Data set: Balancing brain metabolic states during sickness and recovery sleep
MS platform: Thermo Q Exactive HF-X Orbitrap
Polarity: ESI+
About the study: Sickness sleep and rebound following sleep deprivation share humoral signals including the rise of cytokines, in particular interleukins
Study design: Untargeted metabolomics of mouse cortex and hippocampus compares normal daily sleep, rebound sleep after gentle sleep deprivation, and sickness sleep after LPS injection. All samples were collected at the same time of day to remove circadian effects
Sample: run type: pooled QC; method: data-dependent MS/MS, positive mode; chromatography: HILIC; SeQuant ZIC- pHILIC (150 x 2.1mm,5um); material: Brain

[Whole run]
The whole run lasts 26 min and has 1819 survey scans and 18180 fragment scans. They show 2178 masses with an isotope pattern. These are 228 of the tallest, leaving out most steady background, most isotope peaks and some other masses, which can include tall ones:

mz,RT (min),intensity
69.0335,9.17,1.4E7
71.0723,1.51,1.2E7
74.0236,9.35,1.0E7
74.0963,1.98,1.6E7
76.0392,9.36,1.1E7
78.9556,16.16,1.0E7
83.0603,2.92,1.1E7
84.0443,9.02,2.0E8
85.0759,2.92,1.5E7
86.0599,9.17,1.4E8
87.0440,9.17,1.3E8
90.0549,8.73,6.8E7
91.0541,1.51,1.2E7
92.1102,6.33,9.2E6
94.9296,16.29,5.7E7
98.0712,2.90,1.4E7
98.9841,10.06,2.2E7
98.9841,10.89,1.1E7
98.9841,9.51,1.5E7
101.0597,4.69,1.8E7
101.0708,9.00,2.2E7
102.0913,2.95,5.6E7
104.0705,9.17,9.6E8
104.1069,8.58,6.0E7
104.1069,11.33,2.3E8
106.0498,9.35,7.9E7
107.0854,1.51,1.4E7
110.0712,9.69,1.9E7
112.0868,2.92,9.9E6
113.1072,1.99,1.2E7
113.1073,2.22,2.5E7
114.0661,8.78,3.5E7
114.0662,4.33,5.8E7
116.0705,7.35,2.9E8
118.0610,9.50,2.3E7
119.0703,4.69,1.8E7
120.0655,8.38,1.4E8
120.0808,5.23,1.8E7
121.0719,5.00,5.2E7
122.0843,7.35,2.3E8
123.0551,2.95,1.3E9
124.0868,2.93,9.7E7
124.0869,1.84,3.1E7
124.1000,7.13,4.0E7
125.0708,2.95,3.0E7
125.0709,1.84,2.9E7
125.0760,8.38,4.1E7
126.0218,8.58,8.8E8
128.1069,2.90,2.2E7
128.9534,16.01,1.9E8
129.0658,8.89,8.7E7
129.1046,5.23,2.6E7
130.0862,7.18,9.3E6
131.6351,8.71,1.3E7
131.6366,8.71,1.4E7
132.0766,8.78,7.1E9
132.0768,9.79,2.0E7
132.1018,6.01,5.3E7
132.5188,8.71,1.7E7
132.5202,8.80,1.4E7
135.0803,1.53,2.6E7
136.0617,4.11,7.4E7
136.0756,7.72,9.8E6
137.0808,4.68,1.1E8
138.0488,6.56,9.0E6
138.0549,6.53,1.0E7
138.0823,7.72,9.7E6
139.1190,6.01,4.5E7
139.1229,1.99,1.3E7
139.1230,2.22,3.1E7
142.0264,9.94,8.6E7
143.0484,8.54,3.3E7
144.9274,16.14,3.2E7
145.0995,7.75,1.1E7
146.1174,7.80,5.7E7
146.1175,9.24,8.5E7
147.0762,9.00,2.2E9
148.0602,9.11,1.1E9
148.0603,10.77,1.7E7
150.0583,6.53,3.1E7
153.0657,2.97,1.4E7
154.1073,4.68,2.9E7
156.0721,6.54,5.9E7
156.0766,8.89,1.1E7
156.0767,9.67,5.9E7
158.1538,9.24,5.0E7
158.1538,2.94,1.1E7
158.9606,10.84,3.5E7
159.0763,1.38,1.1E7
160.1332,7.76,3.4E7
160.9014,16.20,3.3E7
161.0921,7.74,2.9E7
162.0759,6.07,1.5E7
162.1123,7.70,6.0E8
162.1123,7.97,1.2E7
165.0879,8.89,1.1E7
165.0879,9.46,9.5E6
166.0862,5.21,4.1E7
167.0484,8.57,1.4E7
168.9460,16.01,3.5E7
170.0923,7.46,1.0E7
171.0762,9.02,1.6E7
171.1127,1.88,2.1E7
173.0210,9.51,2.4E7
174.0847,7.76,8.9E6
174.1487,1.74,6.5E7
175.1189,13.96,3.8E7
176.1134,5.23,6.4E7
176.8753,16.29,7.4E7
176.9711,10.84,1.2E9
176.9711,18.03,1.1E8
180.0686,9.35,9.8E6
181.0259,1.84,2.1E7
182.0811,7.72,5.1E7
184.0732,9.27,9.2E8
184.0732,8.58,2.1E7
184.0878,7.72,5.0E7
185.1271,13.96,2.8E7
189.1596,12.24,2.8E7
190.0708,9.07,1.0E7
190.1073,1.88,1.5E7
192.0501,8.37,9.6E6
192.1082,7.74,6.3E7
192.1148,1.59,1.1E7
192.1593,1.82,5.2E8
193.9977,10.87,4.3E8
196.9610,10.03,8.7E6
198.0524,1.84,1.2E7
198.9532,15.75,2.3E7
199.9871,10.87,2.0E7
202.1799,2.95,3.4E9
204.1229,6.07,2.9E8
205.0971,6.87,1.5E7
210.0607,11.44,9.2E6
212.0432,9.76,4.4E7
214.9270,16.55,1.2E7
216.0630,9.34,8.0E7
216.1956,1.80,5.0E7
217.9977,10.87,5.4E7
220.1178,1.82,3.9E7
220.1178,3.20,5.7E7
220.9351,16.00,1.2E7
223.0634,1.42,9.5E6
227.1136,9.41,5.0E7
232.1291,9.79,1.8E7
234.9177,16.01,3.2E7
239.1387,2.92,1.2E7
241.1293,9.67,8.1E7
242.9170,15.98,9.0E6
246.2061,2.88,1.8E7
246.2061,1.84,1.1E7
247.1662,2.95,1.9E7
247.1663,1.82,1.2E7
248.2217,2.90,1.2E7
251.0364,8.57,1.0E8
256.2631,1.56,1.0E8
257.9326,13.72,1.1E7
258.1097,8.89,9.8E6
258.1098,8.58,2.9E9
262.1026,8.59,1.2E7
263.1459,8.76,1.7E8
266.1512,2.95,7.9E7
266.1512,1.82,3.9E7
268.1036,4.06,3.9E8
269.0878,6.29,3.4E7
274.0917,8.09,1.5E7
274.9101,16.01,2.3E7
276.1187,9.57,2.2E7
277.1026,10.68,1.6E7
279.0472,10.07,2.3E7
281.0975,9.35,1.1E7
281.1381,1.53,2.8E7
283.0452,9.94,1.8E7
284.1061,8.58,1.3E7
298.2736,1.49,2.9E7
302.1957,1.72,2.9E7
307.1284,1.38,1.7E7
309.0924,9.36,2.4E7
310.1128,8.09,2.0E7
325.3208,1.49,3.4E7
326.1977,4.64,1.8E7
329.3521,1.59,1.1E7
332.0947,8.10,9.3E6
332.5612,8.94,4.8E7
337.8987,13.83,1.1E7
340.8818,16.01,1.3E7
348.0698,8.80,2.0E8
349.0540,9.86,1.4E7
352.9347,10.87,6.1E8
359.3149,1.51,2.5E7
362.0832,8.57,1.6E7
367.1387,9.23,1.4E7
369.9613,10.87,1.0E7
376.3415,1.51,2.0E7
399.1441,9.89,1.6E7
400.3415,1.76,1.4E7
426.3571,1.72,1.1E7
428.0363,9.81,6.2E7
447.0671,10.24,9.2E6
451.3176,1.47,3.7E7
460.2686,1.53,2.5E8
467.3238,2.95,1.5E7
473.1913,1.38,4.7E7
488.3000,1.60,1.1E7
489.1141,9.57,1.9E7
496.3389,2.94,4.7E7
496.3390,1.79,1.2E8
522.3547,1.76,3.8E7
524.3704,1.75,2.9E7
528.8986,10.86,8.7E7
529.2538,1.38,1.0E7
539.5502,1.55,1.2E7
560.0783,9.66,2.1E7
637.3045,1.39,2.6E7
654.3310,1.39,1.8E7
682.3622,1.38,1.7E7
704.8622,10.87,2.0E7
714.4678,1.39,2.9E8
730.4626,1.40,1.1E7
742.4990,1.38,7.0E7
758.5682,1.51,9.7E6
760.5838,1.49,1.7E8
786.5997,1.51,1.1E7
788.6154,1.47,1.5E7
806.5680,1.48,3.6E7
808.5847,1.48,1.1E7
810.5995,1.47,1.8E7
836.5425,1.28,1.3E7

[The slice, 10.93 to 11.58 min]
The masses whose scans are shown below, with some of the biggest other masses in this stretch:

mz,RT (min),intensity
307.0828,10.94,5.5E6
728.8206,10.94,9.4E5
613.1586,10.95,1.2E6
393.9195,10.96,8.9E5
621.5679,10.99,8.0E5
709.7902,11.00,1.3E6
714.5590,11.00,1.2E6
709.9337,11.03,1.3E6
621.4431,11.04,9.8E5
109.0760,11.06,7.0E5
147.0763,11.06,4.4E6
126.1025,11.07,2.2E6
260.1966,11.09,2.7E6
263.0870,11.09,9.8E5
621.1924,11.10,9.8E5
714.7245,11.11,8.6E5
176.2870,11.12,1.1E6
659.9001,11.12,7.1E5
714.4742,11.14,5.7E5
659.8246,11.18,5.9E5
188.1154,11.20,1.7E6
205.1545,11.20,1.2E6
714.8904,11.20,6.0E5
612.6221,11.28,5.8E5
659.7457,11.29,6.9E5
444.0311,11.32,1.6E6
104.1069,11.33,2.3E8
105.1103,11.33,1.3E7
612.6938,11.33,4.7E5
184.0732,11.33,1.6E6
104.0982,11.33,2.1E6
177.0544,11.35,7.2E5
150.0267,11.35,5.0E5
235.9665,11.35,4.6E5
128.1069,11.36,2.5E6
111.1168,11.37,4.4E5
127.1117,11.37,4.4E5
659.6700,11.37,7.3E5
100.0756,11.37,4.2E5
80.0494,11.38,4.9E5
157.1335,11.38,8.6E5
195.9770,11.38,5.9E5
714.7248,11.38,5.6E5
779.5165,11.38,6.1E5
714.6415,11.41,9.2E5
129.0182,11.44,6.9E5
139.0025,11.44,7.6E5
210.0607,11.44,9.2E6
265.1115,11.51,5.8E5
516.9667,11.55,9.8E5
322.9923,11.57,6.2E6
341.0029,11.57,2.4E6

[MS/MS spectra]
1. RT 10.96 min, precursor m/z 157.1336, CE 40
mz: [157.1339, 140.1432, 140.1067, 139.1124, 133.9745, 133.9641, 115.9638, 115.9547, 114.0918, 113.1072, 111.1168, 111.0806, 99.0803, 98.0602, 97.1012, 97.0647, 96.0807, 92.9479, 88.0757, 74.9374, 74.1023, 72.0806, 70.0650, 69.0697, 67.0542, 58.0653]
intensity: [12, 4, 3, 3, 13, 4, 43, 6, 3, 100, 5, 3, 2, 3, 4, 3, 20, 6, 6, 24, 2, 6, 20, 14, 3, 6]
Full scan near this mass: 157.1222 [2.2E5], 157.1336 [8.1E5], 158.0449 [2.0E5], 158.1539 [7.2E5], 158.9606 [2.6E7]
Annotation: The ion is C8H17N2O+. (p = 0.95).
Peak formulas, by exact mass:
  157.1339: C8H17N2O+ (precursor)
  113.1072: C6H13N2+ (loss of C2H4O)
  96.0807: C6H10N+ (loss of C2H7NO)
  88.0757: C4H10NO+ (loss of C4H7N)
  72.0806: C4H10N+ (loss of C4H7NO)
  70.0650: C4H8N+ (loss of C4H9NO)
  69.0697: C5H9+ (loss of C3H8N2O)
  58.0653: C3H8N+ (loss of C5H9NO)

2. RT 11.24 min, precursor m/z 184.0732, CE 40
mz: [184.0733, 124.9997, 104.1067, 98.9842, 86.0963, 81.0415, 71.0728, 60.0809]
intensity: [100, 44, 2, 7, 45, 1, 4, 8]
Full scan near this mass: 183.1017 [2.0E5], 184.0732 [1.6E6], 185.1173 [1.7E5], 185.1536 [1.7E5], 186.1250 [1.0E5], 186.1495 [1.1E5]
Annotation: The ion is C5H15NO4P+. (p = 1.00).
Peak formulas, by exact mass:
  184.0733: C5H15NO4P+ (precursor)
  124.9997: C2H6O4P+ (loss of C3H9N)
  104.1067: C5H14NO+ (loss of HPO3)
  98.9842: H4O4P+ (loss of C5H11N)
  86.0963: C5H12N+ (loss of H3PO4)
  60.0809: C3H10N+

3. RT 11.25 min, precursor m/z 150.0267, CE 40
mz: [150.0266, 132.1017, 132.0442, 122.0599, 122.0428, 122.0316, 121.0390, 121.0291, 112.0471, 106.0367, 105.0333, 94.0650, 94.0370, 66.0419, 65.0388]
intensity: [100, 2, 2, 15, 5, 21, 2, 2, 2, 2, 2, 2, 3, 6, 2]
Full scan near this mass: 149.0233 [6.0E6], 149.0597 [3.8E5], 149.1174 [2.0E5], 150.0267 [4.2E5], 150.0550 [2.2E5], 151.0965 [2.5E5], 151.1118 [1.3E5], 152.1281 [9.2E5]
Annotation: Neutral losses: CO to 122.0316.

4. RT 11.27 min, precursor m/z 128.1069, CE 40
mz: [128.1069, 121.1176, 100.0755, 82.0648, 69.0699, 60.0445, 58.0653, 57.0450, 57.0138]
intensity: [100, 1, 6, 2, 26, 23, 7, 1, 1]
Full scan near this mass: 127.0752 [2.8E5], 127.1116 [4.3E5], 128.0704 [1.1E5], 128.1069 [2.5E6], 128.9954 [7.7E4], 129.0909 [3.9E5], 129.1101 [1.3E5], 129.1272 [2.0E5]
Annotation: The ion is C7H14NO+. (p = 1.00).
Peak formulas, by exact mass:
  128.1069: C7H14NO+ (precursor)
  100.0755: C5H10NO+ (loss of C2H4)
  82.0648: C5H8N+ (loss of C2H6O)
  69.0699: C5H9+ (loss of C2H5NO)
  60.0445: C2H6NO+ (loss of C5H8)
  58.0653: C3H8N+ (loss of C4H6O)

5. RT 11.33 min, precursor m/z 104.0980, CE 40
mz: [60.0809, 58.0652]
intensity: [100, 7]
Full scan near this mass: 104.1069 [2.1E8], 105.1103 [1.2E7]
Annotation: Ion formula probably C5H12NO+. The selected precursor is its M+2 isotope peak. (p = 0.54) The spectrum may be mixed.

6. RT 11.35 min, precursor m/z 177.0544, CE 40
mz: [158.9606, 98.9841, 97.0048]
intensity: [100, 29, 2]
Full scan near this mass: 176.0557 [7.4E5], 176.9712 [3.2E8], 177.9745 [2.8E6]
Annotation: Reads as calcium adduct ion (CaC4H13N2O3+). (p = 0.64) The spectrum may be mixed.

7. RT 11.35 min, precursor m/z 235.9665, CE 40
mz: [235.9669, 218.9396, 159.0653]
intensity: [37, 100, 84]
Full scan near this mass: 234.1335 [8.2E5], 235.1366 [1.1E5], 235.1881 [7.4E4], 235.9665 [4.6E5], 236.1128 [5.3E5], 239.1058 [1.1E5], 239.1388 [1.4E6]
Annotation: Likely inorganic or metal-containing ion. (p = 0.80) The spectrum may be mixed.

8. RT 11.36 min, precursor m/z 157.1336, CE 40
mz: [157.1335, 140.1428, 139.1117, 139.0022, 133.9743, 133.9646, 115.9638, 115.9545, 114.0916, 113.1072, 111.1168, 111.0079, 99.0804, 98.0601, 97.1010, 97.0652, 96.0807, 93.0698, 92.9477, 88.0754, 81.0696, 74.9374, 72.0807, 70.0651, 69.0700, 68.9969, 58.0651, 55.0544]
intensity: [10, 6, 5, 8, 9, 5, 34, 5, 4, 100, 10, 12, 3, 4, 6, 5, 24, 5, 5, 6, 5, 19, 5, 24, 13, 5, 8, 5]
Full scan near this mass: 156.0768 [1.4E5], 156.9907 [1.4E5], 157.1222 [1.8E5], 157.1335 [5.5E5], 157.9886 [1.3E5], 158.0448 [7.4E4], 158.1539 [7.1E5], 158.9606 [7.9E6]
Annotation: The ion is C8H17N2O+. (p = 0.95).
Peak formulas, by exact mass:
  157.1335: C8H17N2O+ (precursor)
  113.1072: C6H13N2+ (loss of C2H4O)
  97.1010: C7H13+ (loss of CH4N2O)
  97.0652: C6H9O+ (loss of C2H8N2)
  96.0807: C6H10N+ (loss of C2H7NO)
  93.0698: C7H9+
  88.0754: C4H10NO+ (loss of C4H7N)
  81.0696: C6H9+ (loss of C2H8N2O)
  72.0807: C4H10N+ (loss of C4H7NO)
  70.0651: C4H8N+ (loss of C4H9NO)
  69.0700: C5H9+ (loss of C3H8N2O)
  58.0651: C3H8N+ (loss of C5H9NO)
  55.0544: C4H7+

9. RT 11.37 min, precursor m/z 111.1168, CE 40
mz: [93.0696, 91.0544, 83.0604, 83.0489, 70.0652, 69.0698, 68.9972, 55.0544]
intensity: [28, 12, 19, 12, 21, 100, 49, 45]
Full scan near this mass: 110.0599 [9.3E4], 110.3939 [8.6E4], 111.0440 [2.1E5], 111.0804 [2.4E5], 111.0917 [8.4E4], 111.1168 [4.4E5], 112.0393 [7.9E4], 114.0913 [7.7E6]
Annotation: Neutral losses: C3H6 to 69.0698, C4H8 to 55.0544. Low-mass fragments fit 69.0698 C5H9+, 55.0544 C4H7+. The spectrum may be mixed.

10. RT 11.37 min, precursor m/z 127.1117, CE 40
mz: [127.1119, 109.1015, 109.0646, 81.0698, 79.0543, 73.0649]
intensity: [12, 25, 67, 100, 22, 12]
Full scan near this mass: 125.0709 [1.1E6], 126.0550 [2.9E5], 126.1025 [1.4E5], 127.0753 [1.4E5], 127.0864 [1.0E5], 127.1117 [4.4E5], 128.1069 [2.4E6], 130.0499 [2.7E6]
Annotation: C8H15O+; most likely C8H14O as [M+H]+. No structure assigned. (p = 0.90).
Peak formulas, by exact mass:
  127.1119: C8H15O+ (precursor)
  109.1015: C8H13+ (loss of H2O)
  81.0698: C6H9+ (loss of C2H6O)
  79.0543: C6H7+
  73.0649: C4H9O+ (loss of C4H6)

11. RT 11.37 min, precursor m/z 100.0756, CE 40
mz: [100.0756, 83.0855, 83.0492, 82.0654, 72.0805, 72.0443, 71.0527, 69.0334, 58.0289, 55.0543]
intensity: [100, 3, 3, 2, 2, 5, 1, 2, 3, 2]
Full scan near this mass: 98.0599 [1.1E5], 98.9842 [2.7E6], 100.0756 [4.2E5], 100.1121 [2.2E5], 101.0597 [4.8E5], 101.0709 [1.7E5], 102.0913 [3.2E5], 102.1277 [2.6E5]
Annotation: C5H10NO+; most likely C5H9NO as [M+H]+. No structure assigned. (p = 0.86).
Candidates for C5H9NO [M+H]+, with the chance of each:
  Butyl isocyanate, CCCCN=C=O (0.08)
  4-ethylazetidin-2-one, CCC1CC(=O)N1 (0.07)
  something else (0.85)
Peak formulas, by exact mass:
  100.0756: C5H10NO+ (precursor)
  83.0492: C5H7O+ (loss of NH3)
  82.0654: C5H8N+ (loss of H2O)
  72.0805: C4H10N+ (loss of CO)
  72.0443: C3H6NO+ (loss of C2H4)
  69.0334: C4H5O+ (loss of CH5N)
  58.0289: C2H4NO+ (loss of C3H6)
  55.0543: C4H7+ (loss of CH3NO)

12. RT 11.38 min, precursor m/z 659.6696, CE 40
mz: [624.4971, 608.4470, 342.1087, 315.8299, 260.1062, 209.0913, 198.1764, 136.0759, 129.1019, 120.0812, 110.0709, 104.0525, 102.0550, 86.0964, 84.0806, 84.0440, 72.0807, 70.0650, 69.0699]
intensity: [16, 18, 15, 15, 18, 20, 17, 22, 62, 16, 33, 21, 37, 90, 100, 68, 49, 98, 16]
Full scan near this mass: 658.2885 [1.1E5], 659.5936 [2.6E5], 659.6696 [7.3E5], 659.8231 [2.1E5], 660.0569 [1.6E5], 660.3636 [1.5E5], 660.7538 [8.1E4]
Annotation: Low-mass fragments fit 136.0759 C8H10NO+, 129.1019 C6H13N2O+, 120.0812 C8H10N+, 110.0709 C5H8N3+, 102.0550 C4H8NO2+, 86.0964 C5H12N+, 84.0806 C5H10N+, 84.0440 C4H6NO+, 72.0807 C4H10N+, 70.0650 C4H8N+, 69.0699 C5H9+. Commonly read as 136.0759 (tyrosine immonium), 120.0812 (phenylalanine immonium), 110.0709 (histidine immonium), though other structures fit.

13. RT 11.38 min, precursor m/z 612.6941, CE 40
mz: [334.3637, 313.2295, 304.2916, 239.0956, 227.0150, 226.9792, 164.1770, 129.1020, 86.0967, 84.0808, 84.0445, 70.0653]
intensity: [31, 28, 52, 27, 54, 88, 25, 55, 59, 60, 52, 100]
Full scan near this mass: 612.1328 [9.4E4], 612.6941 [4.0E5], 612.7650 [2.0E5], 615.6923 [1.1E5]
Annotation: Low-mass fragments fit 129.1020 C6H13N2O+, 86.0967 C5H12N+, 84.0808 C5H10N+, 84.0445 C4H6NO+, 70.0653 C4H8N+. Commonly read as 86.0967 (leucine or isoleucine immonium), 84.0808 (lysine or pipecolate immonium), 84.0445 (glutamate or glutamine fragment), though other structures fit.

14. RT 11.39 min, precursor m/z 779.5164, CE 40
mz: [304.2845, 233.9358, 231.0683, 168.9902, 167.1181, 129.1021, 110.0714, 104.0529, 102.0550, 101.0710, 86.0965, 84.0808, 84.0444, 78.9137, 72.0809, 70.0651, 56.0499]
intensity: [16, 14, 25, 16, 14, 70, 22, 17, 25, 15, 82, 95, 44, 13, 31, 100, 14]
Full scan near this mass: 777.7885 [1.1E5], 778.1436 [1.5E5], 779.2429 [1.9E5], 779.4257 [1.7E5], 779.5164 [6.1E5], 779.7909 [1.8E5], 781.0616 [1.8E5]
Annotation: Low-mass fragments fit 167.1181 C9H15N2O+, 129.1021 C6H13N2O+, 110.0714 C5H8N3+, 102.0550 C4H8NO2+, 101.0710 C4H9N2O+, 86.0965 C5H12N+, 84.0808 C5H10N+, 84.0444 C4H6NO+, 72.0809 C4H10N+, 70.0651 C4H8N+, 56.0499 C3H6N+. Commonly read as 110.0714 (histidine immonium), 86.0965 (leucine or isoleucine immonium), 84.0808 (lysine or pipecolate immonium), though other structures fit.

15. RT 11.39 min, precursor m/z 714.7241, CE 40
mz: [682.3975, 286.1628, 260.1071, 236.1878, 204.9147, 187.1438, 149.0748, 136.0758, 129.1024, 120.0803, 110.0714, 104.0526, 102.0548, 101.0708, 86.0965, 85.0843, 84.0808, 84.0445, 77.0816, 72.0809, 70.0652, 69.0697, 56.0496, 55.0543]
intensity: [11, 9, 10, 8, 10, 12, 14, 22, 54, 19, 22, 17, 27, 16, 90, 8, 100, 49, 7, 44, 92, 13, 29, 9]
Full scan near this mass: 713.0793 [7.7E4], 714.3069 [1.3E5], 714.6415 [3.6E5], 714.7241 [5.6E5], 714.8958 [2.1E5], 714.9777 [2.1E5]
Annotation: Low-mass fragments fit 136.0758 C8H10NO+, 129.1024 C6H13N2O+, 120.0803 C8H10N+, 110.0714 C5H8N3+, 102.0548 C4H8NO2+, 101.0708 C4H9N2O+, 86.0965 C5H12N+, 84.0808 C5H10N+, 84.0445 C4H6NO+, 72.0809 C4H10N+, 70.0652 C4H8N+, 69.0697 C5H9+, 56.0496 C3H6N+, 55.0543 C4H7+. Commonly read as 136.0758 (tyrosine immonium), 120.0803 (phenylalanine immonium), 110.0714 (histidine immonium), though other structures fit. The spectrum may be mixed.

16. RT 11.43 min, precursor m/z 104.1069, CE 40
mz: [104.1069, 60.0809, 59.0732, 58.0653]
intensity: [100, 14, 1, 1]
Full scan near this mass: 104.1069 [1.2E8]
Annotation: Tentatively Choline, C[N+](C)(C)CCO (C5H14NO, [M]+). (p = 0.58). Class: Organonitrogen compounds.
Candidates for C5H14NO [M]+, with the chance of each:
  Choline, C[N+](C)(C)CCO (0.58)
  something else (0.42)
Peak formulas, by exact mass:
  104.1069: C5H14NO+ (precursor)
  60.0809: C3H10N+ (loss of C2H4O)
  58.0653: C3H8N+ (loss of C2H6O)

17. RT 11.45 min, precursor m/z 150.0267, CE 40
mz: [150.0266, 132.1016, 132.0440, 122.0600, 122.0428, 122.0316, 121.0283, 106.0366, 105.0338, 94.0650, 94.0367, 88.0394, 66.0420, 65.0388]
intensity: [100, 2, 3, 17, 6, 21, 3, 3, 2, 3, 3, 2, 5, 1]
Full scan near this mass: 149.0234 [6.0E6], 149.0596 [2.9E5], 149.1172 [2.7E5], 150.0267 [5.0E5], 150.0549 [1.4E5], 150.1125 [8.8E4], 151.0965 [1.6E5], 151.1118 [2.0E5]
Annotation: Neutral losses: CO to 122.0316, CO2 to 106.0366.

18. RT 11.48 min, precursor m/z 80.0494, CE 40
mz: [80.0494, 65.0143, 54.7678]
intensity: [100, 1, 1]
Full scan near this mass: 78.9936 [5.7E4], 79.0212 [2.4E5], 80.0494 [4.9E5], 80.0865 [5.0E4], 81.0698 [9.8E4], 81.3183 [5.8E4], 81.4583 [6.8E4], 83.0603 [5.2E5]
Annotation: The ion is C5H6N+. A better scan would help confirm this.

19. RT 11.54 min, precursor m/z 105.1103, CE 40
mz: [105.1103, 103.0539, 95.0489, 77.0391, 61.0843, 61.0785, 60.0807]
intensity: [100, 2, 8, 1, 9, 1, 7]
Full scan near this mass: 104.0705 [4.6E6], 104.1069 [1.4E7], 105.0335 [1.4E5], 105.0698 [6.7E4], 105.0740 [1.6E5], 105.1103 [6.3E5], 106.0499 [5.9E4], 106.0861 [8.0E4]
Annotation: The ion is C5H14NO+. The selected precursor is its M+1 isotope peak.

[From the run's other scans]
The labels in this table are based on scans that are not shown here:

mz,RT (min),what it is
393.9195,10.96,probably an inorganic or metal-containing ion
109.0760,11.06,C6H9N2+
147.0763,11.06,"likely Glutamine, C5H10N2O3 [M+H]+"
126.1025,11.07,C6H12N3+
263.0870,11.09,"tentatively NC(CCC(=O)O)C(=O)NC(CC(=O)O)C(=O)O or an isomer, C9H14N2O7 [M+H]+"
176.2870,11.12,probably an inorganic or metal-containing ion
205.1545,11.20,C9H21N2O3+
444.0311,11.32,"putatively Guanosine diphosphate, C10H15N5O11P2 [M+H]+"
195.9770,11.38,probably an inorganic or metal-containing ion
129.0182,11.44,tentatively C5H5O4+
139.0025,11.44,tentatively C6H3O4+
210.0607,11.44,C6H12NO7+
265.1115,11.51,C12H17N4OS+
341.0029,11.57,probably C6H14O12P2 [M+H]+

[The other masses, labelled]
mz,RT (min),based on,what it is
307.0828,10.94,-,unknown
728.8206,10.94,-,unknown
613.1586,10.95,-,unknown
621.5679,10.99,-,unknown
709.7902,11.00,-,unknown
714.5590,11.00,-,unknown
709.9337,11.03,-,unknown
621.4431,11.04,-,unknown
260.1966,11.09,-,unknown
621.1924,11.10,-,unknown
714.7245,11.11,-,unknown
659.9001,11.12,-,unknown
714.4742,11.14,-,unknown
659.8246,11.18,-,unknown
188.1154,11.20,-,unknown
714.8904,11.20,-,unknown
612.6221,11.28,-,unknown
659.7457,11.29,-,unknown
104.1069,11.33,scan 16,"tentatively Choline, C5H14NO [M]+"
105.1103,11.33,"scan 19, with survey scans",probably an isotope peak of 104.1069
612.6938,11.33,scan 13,unknown
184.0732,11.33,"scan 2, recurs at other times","C5H15NO4P+ (perhaps background, or a peak's tail)"
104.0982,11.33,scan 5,perhaps an isotope peak of C5H12NO+
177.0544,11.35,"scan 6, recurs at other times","probably a calcium adduct ion (perhaps background, or a peak's tail)"
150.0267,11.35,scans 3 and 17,unknown
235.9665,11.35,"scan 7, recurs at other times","probably an inorganic or metal-containing ion (perhaps background, or a peak's tail)"
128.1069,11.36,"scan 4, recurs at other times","C7H14NO+ (perhaps background, or a peak's tail)"
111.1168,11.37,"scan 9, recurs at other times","unknown (perhaps background, or a peak's tail)"
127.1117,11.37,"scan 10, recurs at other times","probably C8H14O [M+H]+ (perhaps background, or a peak's tail)"
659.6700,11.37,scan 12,unknown
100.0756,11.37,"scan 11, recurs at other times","probably C5H9NO [M+H]+ (perhaps background, or a peak's tail)"
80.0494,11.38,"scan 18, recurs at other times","probably C5H6N+ (perhaps background, or a peak's tail)"
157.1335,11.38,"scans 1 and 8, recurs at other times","C8H17N2O+ (perhaps background, or a peak's tail)"
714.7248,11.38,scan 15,unknown
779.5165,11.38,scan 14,unknown
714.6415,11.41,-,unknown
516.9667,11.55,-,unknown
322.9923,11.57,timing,probably [M+H-H2O]+ of the molecule that gives 341.0029 (C6H14O12P2)

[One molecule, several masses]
- At 11.57 min, 2 masses probably come from one molecule, C6H14O12P2: 341.0029 [M+H]+ and 322.9923 [M+H-H2O]+.